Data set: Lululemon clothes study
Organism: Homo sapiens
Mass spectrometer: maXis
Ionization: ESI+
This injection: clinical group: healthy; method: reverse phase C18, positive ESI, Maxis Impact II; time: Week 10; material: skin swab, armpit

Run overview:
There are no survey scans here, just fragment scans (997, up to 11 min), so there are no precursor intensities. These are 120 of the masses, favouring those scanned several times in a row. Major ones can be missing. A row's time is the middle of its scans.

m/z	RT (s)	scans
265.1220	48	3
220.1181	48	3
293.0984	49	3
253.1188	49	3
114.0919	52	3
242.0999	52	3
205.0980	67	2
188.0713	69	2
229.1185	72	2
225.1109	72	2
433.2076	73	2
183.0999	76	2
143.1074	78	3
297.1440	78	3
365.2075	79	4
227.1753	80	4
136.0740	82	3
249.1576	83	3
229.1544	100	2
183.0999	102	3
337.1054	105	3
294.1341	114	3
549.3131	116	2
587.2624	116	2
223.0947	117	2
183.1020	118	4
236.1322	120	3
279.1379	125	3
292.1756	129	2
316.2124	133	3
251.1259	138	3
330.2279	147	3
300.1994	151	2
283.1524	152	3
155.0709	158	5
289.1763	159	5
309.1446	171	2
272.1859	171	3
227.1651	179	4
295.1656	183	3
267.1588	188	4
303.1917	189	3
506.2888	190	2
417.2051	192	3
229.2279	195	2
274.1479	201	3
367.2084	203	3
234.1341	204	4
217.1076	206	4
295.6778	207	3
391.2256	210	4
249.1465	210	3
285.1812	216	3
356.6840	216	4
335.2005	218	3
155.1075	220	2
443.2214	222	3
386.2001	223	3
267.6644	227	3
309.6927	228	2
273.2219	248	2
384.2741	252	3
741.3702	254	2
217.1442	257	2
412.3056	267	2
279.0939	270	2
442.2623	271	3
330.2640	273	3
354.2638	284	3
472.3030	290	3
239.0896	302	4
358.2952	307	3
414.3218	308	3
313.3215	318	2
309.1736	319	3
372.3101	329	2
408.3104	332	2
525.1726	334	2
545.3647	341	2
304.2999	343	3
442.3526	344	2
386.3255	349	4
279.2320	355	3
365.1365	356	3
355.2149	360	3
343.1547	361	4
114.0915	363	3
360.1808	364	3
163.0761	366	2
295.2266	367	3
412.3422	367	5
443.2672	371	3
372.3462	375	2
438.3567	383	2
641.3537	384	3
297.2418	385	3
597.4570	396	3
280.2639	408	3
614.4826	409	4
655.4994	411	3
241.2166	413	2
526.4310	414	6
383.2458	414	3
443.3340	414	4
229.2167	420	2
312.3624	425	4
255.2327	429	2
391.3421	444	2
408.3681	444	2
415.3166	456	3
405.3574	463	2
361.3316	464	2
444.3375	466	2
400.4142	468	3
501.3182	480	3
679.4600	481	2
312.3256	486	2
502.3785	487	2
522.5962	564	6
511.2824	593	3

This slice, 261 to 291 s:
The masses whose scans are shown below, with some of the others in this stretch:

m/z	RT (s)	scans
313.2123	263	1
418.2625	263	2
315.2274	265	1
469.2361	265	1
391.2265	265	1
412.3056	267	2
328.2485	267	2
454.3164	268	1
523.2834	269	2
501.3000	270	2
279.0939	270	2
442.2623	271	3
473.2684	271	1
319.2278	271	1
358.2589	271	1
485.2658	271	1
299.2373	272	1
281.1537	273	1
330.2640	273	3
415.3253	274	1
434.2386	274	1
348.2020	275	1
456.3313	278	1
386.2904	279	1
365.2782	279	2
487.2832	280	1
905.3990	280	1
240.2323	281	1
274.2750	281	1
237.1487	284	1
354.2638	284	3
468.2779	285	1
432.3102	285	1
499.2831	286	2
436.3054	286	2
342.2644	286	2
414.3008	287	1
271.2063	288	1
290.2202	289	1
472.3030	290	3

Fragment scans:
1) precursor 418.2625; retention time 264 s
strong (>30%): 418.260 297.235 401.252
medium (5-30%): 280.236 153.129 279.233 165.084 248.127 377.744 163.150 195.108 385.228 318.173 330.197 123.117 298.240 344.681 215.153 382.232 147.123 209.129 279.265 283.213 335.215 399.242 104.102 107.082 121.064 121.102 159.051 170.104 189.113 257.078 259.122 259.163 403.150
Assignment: Composition C21H40NO5S+; not identified further. This scan alone may not settle the call.

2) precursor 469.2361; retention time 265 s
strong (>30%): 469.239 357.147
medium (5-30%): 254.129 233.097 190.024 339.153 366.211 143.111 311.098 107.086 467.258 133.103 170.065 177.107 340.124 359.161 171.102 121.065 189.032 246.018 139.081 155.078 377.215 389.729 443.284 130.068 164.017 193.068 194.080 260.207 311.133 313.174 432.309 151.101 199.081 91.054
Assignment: Small ions: 107.086 C8H11+. Tentative formulas, best first: C23H37N2O6S+, score 0.14. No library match.

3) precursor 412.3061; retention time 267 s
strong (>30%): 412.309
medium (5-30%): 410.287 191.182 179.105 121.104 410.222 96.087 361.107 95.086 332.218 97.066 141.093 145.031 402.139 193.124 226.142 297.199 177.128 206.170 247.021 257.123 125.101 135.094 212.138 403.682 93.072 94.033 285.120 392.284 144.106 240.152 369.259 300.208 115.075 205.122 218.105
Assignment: Ion formula probably C23H42NO5+.

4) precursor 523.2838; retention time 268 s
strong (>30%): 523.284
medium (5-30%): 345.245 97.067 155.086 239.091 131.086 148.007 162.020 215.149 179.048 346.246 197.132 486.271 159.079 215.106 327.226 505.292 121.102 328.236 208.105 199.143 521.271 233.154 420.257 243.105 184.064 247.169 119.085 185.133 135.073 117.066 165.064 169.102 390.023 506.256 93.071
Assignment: Ion formula probably C25H44N2NaO6S+. This ion alone may not settle the call.
Annotated peaks: m/z 93.071 C7H9+; m/z 119.085 C9H11+; m/z 121.102 C9H13+; m/z 131.086 C10H11+; m/z 148.007 C4H6NO3S+; m/z 165.064 C6H10N2NaO2+; m/z 184.064 C5H14NO4S+; m/z 185.133 C14H17+; m/z 215.149 C12H23OS+; m/z 506.256 C25H41NNaO6S+ (loss of NH3); m/z 523.284 precursor

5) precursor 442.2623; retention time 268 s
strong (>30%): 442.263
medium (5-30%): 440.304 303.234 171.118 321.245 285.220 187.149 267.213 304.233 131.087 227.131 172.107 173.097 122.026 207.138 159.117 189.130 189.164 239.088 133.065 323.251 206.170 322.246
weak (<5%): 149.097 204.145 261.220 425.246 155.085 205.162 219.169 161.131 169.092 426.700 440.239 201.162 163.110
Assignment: C23H40NO5S+; most likely C23H39NO5S as [M+H]+. No structure assigned. This scan alone may not settle the call.
Annotated peaks: m/z 122.026 C3H8NO2S+; m/z 131.087 C10H11+; m/z 133.065 C9H9O+; m/z 149.097 C10H13O+; m/z 155.085 C12H11+; m/z 159.117 C12H15+; m/z 161.131 C12H17+; m/z 171.118 C13H15+; m/z 173.097 C12H13O+; m/z 187.149 C14H19+; m/z 189.130 C10H21OS+; m/z 189.164 C14H21+; m/z 201.162 C15H21+; m/z 205.162 C11H25OS+; m/z 207.138 C13H19O2+; m/z 261.220 C18H29O+; m/z 285.220 C20H29O+; m/z 304.233 C16H34NO2S+; m/z 442.263 precursor

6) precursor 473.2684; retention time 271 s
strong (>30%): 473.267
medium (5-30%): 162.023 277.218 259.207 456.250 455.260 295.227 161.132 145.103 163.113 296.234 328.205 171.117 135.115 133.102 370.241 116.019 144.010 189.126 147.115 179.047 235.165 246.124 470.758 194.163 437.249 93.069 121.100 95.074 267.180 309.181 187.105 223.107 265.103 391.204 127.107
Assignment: Neutral losses: H2O to 455.260, 2 H2O to 437.249. No formula scored well. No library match.

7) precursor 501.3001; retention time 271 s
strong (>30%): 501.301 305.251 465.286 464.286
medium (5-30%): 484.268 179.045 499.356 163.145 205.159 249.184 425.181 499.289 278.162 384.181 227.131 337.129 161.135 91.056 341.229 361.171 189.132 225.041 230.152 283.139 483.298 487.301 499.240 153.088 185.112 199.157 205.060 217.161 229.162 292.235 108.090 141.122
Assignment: Ion formula probably C25H45N2O6S+. This scan alone may not settle the call.
Chance of each structure for C25H44N2O6S [M+H]+: CCCCCCCCCCC=CC=CC(SCC(N)C(=O)NCC(=O)O)C(O)CCCC(=O)O 22%; other 78%
Annotated peaks: m/z 91.056 C7H7+; m/z 153.088 C4H13N2O4+; m/z 161.135 C9H21S+; m/z 163.145 C7H19N2O2+; m/z 179.045 C8H7N2O3+; m/z 185.112 C9H17N2S+; m/z 189.132 C10H21OS+; m/z 205.060 C10H9N2O3+; m/z 205.159 C14H21O+; m/z 229.162 C13H25OS+; m/z 278.162 C12H24NO6+; m/z 283.139 C15H23O3S+; m/z 361.171 C17H29O6S+; m/z 384.181 C19H30NO5S+; m/z 484.268 C25H42NO6S+ (loss of NH3); m/z 501.301 precursor

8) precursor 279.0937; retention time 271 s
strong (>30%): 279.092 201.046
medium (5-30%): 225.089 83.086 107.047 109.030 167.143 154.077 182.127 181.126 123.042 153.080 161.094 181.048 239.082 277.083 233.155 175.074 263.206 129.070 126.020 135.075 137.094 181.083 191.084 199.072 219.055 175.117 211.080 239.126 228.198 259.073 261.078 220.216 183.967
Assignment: Ion formula probably C18H16OP+. This scan alone may not settle the call. Some main peaks are unassigned, so the spectrum may be mixed.

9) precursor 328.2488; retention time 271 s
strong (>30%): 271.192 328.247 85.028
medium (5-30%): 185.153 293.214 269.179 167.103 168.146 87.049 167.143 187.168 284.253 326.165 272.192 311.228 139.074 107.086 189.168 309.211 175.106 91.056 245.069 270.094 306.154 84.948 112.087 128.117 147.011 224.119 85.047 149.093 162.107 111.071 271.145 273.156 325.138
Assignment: Ion formula probably C18H34NO4+. This scan alone may not settle the call.

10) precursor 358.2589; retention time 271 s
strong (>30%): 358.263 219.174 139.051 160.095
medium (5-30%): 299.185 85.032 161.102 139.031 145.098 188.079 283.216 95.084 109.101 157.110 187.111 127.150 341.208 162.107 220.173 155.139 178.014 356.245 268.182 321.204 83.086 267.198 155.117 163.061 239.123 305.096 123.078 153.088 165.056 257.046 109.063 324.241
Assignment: Neutral losses: C3H9N to 299.185, C3H9NO2 to 267.198. Small ions: 127.150 C9H19+, 83.086 C6H11+. No formula scored well. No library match.

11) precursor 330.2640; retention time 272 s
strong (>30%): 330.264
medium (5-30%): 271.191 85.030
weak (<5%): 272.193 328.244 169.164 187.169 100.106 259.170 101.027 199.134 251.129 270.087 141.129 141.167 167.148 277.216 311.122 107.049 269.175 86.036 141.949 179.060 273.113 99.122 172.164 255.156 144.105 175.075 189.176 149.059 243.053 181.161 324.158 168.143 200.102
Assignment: Ion formula probably C18H36NO4+.

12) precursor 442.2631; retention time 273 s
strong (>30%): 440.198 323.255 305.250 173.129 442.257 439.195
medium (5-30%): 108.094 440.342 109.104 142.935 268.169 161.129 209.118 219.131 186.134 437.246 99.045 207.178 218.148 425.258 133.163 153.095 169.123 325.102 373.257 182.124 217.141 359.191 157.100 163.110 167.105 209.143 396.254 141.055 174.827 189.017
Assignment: Composition C23H40NO5S+; not identified further. This scan alone may not settle the call.

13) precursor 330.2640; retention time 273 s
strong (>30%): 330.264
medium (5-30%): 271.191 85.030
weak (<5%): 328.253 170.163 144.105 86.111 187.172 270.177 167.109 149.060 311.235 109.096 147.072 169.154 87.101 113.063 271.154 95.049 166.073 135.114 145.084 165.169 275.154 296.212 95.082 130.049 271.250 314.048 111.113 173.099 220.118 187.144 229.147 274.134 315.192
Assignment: Ion formula probably C18H36NO4+.

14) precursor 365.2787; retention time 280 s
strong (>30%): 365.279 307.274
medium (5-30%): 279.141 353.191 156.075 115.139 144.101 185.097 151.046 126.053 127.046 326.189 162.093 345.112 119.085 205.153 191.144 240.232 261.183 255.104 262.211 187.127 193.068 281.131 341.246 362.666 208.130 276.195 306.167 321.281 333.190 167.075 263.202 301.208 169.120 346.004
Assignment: Ion formula probably C19H38N2NaO3+. This scan alone may not settle the call.

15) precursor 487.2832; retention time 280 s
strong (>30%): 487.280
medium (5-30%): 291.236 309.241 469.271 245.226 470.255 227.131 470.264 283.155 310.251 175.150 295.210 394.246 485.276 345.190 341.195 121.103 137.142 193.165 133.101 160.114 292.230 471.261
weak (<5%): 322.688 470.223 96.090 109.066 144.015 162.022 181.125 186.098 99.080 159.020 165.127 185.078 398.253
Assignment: Neutral losses: NH3 to 470.255, H2O to 469.271. Small ions: 121.103 C9H13+. No formula scored well. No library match.

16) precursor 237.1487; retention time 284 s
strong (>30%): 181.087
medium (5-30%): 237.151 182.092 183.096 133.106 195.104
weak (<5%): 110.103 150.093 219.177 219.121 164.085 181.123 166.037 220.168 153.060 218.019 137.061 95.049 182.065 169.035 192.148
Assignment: Ion formula probably C14H21O3+.
Chance of each structure for C14H20O3 [M+H]+: 2,3-dimethoxy-5-methyl-6-(3-methylbut-2-enyl)phenol, COc1cc(C)c(CC=C(C)C)c(O)c1OC 14%; other 86%
Annotated peaks: m/z 181.087 C10H13O3+ (loss of C4H8); m/z 237.151 precursor

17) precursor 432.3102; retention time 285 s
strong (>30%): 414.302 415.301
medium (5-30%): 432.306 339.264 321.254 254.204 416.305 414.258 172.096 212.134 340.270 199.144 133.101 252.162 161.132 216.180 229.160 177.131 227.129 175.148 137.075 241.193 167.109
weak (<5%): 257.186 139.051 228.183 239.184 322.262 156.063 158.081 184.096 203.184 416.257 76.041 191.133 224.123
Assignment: Composition C26H42NO4+; not identified further.
Annotated peaks: m/z 76.041 C2H6NO2+; m/z 133.101 C10H13+; m/z 158.081 C7H12NO3+; m/z 161.132 C12H17+; m/z 172.096 C8H14NO3+; m/z 175.148 C13H19+; m/z 184.096 C9H14NO3+; m/z 227.129 C12H19O4+; m/z 229.160 C16H21O+; m/z 241.193 C18H25+; m/z 252.162 C14H22NO3+; m/z 321.254 C24H33+; m/z 339.264 C24H35O+ (loss of C2H7NO3); m/z 414.302 C26H40NO3+ (loss of H2O); m/z 432.306 precursor

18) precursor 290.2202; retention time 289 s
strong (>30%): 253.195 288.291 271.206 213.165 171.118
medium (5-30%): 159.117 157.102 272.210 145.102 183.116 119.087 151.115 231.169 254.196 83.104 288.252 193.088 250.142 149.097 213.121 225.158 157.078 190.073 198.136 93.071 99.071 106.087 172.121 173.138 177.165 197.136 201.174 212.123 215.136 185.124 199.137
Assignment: Ion formula probably C19H29O2+. The selected precursor is its M+1 isotope peak.

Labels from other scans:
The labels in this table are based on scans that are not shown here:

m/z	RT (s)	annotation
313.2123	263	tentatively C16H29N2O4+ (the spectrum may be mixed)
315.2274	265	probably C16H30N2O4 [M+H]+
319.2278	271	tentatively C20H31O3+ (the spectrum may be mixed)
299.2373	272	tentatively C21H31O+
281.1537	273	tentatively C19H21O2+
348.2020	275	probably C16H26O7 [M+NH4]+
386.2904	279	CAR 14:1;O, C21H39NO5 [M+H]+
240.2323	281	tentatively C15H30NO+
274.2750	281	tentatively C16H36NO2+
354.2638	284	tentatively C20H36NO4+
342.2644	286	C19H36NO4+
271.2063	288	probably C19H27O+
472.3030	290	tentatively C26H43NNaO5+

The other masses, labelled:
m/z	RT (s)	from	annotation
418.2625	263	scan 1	probably C21H40NO5S+
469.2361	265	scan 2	unassigned
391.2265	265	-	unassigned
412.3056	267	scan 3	tentatively C23H42NO5+
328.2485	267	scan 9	tentatively C18H34NO4+
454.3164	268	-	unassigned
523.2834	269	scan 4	tentatively C25H44N2NaO6S+
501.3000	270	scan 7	tentatively C25H45N2O6S+
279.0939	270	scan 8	tentatively C18H16OP+ (the spectrum may be mixed)
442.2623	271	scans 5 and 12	probably C23H39NO5S [M+H]+
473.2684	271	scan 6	unassigned
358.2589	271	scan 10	unassigned
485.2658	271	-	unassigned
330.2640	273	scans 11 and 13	tentatively C18H36NO4+
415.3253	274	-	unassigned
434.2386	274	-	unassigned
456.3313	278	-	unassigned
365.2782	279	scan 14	tentatively C19H38N2NaO3+
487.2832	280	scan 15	unassigned
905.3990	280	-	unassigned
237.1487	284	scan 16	tentatively C14H21O3+
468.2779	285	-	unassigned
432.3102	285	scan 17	C26H42NO4+
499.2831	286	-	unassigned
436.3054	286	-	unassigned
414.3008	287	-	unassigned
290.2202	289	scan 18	perhaps an isotope peak of C19H29O2+